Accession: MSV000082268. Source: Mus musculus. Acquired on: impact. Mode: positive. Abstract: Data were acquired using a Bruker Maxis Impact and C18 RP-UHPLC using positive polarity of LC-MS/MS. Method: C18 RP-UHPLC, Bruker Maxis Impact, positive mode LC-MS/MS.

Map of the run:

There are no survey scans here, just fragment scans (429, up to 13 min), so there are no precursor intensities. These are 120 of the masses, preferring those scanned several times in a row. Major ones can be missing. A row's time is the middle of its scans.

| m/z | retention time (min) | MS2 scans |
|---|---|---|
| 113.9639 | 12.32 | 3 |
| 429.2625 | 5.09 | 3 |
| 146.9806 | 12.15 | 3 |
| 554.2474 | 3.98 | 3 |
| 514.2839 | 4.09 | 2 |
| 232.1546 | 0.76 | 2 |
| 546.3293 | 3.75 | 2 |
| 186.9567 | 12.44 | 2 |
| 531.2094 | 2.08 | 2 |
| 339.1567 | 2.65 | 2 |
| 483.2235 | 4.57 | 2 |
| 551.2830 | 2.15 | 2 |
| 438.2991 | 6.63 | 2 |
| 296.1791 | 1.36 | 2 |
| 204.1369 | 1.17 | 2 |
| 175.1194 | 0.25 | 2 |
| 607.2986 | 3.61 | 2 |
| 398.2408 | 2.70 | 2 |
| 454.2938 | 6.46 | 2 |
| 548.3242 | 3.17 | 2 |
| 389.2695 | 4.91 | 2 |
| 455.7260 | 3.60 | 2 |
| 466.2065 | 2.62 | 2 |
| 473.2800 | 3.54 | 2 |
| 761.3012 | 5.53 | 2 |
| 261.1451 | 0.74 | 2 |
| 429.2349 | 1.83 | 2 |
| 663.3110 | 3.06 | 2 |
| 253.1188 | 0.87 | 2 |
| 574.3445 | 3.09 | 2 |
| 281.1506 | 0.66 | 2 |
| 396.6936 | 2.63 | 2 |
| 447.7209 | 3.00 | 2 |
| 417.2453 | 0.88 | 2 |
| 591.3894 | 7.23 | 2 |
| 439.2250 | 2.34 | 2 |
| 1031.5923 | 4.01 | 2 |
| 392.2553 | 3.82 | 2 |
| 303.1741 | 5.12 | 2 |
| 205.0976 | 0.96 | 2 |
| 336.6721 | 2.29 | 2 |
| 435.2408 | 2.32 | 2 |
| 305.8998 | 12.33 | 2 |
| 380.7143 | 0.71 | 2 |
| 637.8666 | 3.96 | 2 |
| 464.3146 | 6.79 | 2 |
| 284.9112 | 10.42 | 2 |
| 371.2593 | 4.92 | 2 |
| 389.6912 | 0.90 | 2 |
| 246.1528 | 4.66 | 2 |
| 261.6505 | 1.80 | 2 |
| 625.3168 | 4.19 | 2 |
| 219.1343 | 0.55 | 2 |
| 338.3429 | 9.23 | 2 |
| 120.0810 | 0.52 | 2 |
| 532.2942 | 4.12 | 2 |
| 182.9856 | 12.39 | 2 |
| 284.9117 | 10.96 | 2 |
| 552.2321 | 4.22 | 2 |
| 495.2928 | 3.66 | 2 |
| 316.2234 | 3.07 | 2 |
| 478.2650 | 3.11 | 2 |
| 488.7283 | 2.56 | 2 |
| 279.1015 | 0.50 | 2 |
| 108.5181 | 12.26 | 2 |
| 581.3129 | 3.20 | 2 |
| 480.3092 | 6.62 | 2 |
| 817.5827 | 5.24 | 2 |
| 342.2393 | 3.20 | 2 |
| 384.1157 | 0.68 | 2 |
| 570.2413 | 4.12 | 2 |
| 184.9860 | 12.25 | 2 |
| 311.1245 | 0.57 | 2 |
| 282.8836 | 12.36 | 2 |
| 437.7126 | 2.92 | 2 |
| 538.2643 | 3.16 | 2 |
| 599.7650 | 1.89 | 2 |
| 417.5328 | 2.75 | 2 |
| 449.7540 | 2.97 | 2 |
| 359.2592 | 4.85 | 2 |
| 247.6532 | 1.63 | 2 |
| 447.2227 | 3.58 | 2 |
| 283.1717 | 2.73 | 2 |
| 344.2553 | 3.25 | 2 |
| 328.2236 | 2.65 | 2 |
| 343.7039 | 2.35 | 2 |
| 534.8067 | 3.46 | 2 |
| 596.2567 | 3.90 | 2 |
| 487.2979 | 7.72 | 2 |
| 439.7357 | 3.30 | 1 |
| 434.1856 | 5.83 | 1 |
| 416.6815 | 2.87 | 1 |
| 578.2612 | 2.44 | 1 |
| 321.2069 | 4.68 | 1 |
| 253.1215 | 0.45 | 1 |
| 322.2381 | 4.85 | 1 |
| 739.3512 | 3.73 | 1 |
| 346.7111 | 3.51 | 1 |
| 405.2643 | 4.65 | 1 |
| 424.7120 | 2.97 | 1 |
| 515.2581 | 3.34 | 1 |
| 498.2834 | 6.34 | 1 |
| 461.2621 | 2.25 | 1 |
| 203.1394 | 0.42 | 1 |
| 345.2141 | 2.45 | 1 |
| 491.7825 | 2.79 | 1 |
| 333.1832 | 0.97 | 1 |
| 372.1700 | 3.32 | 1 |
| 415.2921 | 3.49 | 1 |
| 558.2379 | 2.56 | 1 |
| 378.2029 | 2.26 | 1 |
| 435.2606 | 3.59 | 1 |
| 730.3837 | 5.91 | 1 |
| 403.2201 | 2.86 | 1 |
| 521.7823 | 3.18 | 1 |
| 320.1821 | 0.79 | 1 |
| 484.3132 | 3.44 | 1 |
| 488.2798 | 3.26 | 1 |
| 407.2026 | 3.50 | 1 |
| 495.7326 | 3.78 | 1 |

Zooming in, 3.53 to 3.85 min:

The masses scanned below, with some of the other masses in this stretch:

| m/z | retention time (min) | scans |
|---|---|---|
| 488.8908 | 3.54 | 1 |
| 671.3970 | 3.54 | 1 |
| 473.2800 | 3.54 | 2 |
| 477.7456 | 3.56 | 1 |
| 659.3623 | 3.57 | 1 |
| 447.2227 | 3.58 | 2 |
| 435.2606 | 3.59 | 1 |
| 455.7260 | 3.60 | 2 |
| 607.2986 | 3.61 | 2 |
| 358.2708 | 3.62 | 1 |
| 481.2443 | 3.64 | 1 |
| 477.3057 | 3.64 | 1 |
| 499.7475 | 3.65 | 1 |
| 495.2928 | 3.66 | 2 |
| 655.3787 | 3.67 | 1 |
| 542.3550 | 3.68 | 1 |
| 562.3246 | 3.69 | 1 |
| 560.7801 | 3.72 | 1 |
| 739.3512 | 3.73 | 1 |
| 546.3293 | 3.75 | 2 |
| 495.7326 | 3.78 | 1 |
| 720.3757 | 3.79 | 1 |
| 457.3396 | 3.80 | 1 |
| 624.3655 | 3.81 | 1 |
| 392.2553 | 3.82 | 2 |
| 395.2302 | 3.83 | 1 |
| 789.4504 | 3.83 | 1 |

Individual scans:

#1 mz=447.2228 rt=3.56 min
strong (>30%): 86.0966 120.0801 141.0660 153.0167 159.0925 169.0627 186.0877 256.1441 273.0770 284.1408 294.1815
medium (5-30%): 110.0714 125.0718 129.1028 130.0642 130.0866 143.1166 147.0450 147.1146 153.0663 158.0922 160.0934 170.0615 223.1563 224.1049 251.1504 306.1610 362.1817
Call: Low-mass fragments fit 159.0925 C10H11N2+, 158.0922 C6H12N3O2+, 153.0663 C7H9N2O2+, 141.0660 C6H9N2O2+, 130.0866 C6H12NO2+, 125.0718 C6H9N2O+, 110.0714 C5H8N3+, 86.0966 C5H12N+. Often a marker: 159.0925 (tryptophan immonium), 110.0714 (histidine immonium), 86.0966 (leucine or isoleucine immonium); isomers are possible. No confident formula. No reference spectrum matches.

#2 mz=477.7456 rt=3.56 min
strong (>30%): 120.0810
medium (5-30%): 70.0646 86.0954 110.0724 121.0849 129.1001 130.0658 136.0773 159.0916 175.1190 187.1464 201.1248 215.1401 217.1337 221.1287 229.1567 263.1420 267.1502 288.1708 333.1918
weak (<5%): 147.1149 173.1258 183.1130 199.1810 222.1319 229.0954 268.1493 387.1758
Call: Low-mass fragments fit 159.0916 C10H11N2+, 130.0658 C9H8N+, 70.0646 C4H8N+. Often a marker: 159.0916 (tryptophan immonium); isomers are possible. No confident formula. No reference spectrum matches.

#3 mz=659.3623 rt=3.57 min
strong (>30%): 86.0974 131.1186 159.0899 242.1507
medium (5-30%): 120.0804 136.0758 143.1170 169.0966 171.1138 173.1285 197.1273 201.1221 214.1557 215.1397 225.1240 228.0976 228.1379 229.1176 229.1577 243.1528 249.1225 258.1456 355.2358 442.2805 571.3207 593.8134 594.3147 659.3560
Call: Ion formula probably C29H51N6O11+. The call may need more than this one scan. (p = 0.56).
Annotated peaks:
  659.3560: precursor
  594.3147: C28H44N5O9+
  442.2805: C23H40NO7+
  258.1456: C11H20N3O4+
  249.1225: C11H15N5O2+•
  242.1507: C11H20N3O3+
  229.1577: C14H19N3+•
  229.1176: C8H15N5O3+•
  228.1379: C15H18NO+
  228.0976: C9H14N3O4+
  225.1240: C11H17N2O3+
  215.1397: C10H19N2O3+
  214.1557: C10H20N3O2+
  197.1273: C8H15N5O+•
  173.1285: C8H17N2O2+
  171.1138: C8H15N2O2+
  131.1186: C6H15N2O+
  86.0974: C5H12N+

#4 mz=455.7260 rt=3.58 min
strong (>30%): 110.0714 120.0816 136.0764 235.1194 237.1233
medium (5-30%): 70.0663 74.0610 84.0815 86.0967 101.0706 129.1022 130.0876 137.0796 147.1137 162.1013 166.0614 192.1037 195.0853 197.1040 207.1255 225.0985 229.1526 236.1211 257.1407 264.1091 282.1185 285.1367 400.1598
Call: Low-mass fragments fit 110.0714 C5H8N3+, 101.0706 C4H9N2O+, 86.0967 C5H12N+, 84.0815 C5H10N+. Often a marker: 110.0714 (histidine immonium); isomers are possible. No confident formula. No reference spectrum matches.

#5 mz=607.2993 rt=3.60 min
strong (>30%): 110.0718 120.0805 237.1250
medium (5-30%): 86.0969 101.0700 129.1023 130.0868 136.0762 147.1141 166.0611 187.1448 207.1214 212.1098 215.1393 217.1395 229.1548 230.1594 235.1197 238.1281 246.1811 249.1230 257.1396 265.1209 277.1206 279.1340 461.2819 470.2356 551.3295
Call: Low-mass fragments fit 130.0868 C6H12NO2+, 110.0718 C5H8N3+, 86.0969 C5H12N+. Often a marker: 110.0718 (histidine immonium); isomers are possible. No confident formula. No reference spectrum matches.

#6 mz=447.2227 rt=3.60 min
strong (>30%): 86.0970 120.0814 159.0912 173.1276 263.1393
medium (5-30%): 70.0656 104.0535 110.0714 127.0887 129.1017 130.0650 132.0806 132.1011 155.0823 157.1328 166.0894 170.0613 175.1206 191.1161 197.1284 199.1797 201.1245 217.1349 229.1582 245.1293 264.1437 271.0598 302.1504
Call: Low-mass fragments fit 155.0823 C7H11N2O2+, 132.0806 C9H10N+, 130.0650 C9H8N+, 110.0714 C5H8N3+, 86.0970 C5H12N+, 70.0656 C4H8N+. Often a marker: 86.0970 (leucine or isoleucine immonium); isomers are possible. No confident formula. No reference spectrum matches.

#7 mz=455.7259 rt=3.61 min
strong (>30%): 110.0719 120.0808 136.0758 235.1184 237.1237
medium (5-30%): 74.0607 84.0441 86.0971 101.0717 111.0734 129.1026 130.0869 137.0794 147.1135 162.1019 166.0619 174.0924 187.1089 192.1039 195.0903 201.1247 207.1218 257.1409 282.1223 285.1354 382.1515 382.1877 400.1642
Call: Low-mass fragments fit 147.1135 C6H15N2O2+, 130.0869 C6H12NO2+, 101.0717 C4H9N2O+, 86.0971 C5H12N+, 84.0441 C4H6NO+, 74.0607 C3H8NO+. No confident formula. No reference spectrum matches.

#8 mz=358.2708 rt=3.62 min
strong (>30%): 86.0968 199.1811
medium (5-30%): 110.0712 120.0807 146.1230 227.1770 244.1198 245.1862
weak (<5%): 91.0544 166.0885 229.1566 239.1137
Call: C18H36N3O4+; most likely C18H35N3O4 as [M+H]+. No structure assigned. (p = 0.94).
Annotated peaks:
  245.1862: C12H25N2O3+
  199.1811: C11H23N2O+
  110.0712: C5H8N3+
  91.0544: C7H7+
  86.0968: C5H12N+
Possible structures for C18H35N3O4 [M+H]+ (probability):
  Leu-leu-leu, CC(C)CC(N)C(=O)NC(CC(C)C)C(=O)NC(CC(C)C)C(=O)O 0.15
  Ile-Ile-Ile, CCC(C)C(N)C(=O)NC(C(=O)NC(C(=O)O)C(C)CC)C(C)CC 0.04
  not listed 0.81

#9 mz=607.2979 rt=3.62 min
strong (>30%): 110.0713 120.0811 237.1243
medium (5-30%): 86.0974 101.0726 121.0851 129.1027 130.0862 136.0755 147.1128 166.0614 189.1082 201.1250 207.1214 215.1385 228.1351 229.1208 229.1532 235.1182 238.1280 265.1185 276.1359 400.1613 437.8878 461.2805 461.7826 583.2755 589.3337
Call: Low-mass fragments fit 147.1128 C6H15N2O2+, 110.0713 C5H8N3+. Often a marker: 110.0713 (histidine immonium); isomers are possible. No confident formula. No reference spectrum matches.

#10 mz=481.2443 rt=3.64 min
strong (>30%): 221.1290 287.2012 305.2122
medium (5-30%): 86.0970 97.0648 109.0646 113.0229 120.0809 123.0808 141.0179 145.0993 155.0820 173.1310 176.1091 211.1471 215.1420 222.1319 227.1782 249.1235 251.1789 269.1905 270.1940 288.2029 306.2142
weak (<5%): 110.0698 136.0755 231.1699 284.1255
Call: Losses from the precursor: C6H8O6 to 305.2122. Low-mass fragments fit 155.0820 C7H11N2O2+, 123.0808 C8H11O+, 113.0229 C5H5O3+, 97.0648 C6H9O+, 86.0970 C5H12N+. No confident formula. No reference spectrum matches.

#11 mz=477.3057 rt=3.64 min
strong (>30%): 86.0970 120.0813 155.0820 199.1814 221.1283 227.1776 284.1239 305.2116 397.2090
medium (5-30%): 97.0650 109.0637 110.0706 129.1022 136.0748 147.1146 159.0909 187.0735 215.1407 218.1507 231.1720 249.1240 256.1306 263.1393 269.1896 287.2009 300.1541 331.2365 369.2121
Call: Low-mass fragments fit 155.0820 C7H11N2O2+, 97.0650 C6H9O+, 86.0970 C5H12N+. Often a marker: 86.0970 (leucine or isoleucine immonium); isomers are possible. No confident formula. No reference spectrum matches.

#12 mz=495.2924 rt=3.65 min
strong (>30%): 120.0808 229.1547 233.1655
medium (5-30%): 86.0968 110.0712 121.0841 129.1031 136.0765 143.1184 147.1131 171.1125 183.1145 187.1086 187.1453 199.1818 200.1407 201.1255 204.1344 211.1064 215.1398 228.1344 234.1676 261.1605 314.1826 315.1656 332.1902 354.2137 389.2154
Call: Low-mass fragments fit 147.1131 C6H15N2O2+, 143.1184 C7H15N2O+, 110.0712 C5H8N3+, 86.0968 C5H12N+. Often a marker: 86.0968 (leucine or isoleucine immonium); isomers are possible. No confident formula. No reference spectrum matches.

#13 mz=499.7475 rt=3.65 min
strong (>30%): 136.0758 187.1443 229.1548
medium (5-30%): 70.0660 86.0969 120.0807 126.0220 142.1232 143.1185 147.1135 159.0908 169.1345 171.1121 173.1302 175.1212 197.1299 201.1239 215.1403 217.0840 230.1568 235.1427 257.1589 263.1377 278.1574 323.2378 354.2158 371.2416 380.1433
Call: Low-mass fragments fit 169.1345 C9H17N2O+, 147.1135 C6H15N2O2+, 143.1185 C7H15N2O+, 142.1232 C8H16NO+, 86.0969 C5H12N+. Often a marker: 86.0969 (leucine or isoleucine immonium); isomers are possible. No confident formula. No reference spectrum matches.

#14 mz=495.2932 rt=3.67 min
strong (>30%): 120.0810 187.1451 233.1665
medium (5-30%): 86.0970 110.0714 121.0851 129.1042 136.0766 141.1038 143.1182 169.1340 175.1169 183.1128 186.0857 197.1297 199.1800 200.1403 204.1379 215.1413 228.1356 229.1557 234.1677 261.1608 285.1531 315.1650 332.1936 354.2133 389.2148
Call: Low-mass fragments fit 169.1340 C9H17N2O+, 143.1182 C7H15N2O+, 110.0714 C5H8N3+, 86.0970 C5H12N+. Often a marker: 110.0714 (histidine immonium), 86.0970 (leucine or isoleucine immonium); isomers are possible. No confident formula. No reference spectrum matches.

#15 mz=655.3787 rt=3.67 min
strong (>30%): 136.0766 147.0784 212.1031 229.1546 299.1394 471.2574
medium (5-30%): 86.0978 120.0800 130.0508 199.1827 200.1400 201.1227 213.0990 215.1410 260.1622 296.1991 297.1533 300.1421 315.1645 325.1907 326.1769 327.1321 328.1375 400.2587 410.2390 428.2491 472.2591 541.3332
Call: Low-mass fragments fit 130.0508 C5H8NO3+. No confident formula. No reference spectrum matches.

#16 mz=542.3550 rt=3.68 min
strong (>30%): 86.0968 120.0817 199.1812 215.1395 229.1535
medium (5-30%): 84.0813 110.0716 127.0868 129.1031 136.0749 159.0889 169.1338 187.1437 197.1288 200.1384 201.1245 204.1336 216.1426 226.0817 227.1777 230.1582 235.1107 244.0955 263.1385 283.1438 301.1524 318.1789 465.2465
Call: C26H48N5O7+; most likely C26H47N5O7 as [M+H]+. No structure assigned. (p = 0.80).
Annotated peaks:
  283.1438: C17H19N2O2+
  235.1107: C15H13N3+•
  215.1395: C10H19N2O3+
  201.1245: C9H17N2O3+
  199.1812: C11H23N2O+
  197.1288: C10H17N2O2+
  187.1437: C9H19N2O2+
  169.1338: C9H17N2O+
  159.0889: C5H11N4O2+
  127.0868: C6H11N2O+
  110.0716: C5H8N3+
  86.0968: C5H12N+
  84.0813: C5H10N+

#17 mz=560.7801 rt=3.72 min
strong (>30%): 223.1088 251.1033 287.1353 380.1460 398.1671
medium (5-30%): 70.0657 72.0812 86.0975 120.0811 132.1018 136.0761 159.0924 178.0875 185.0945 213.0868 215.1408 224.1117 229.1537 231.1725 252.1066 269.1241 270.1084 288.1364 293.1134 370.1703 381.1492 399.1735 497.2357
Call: Low-mass fragments fit 159.0924 C10H11N2+, 72.0812 C4H10N+, 70.0657 C4H8N+. No confident formula. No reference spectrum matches.

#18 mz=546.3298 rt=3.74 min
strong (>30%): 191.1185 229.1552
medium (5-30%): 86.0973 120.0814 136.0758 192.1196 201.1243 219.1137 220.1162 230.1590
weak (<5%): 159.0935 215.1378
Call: C28H44N5O6+; most likely C28H43N5O6 as [M+H]+. No structure assigned. (p = 0.86). Class: Polypeptides.
Annotated peaks:
  229.1552: C11H21N2O3+
  219.1137: C12H15N2O2+
  201.1243: C9H17N2O3+
  191.1185: C11H15N2O+
  86.0973: C5H12N+

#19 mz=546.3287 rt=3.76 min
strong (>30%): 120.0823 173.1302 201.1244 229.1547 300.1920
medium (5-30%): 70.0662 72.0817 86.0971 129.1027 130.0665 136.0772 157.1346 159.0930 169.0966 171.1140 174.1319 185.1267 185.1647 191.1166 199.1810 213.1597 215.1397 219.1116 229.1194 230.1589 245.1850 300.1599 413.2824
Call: C28H44N5O6+; most likely C28H43N5O6 as [M+H]+. No structure assigned. (p = 0.79).
Annotated peaks:
  413.2824: C25H37N2O3+
  300.1920: C14H26N3O4+
  300.1599: C18H22NO3+
  229.1547: C11H21N2O3+
  229.1194: C10H17N2O4+
  219.1116: C10H13N5O+•
  215.1397: C10H19N2O3+
  213.1597: C11H21N2O2+
  201.1244: C9H17N2O3+
  199.1810: C11H23N2O+
  191.1166: C9H13N5+•
  185.1647: C10H21N2O+
  171.1140: C8H15N2O2+
  169.0966: C8H13N2O2+
  159.0930: C10H11N2+
  157.1346: C8H17N2O+
  86.0971: C5H12N+
  72.0817: C4H10N+
  70.0662: C4H8N+

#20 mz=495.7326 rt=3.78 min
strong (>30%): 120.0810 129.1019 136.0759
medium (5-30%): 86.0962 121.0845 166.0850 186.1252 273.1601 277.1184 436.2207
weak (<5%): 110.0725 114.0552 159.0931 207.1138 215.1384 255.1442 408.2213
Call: Low-mass fragments fit 86.0962 C5H12N+. No confident formula. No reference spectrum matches.

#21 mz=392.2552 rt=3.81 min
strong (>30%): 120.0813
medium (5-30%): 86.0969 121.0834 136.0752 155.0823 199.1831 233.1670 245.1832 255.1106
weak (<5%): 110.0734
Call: Tentatively Phe-Leu-Ile, CCC(C)C(NC(=O)C(CC(C)C)NC(=O)C(N)Cc1ccccc1)C(=O)O or a related isomer (C21H33N3O4, [M+H]+). (p = 0.52). Class: Polypeptides.
Annotated peaks:
  155.0823: C7H11N2O2+
  86.0969: C5H12N+

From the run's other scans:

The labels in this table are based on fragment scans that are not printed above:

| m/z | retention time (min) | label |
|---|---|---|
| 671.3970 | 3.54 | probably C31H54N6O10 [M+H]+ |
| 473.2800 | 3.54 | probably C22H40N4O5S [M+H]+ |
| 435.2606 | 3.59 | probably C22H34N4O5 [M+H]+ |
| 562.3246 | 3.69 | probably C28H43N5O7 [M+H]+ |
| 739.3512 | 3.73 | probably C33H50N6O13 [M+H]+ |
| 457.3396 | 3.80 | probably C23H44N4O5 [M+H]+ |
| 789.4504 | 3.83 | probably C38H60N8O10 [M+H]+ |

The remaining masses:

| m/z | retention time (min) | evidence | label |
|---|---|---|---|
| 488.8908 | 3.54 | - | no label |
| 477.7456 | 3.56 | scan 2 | no label |
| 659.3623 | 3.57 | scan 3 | tentatively C29H51N6O11+ |
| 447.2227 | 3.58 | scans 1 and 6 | no label |
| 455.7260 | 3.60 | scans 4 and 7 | no label |
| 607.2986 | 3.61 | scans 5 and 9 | no label |
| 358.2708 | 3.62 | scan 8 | probably C18H35N3O4 [M+H]+ |
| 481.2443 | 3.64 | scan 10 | no label |
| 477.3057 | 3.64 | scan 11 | no label |
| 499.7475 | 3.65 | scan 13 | no label |
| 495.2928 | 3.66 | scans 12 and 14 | no label |
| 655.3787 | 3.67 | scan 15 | no label |
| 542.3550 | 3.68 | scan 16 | probably C26H47N5O7 [M+H]+ |
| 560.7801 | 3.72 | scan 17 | no label |
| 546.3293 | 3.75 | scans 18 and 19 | probably C28H43N5O6 [M+H]+ |
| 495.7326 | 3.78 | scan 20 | no label |
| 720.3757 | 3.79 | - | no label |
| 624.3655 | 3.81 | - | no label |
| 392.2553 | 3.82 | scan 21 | tentatively Phe-Leu-Ile or an isomer, C21H33N3O4 [M+H]+ |
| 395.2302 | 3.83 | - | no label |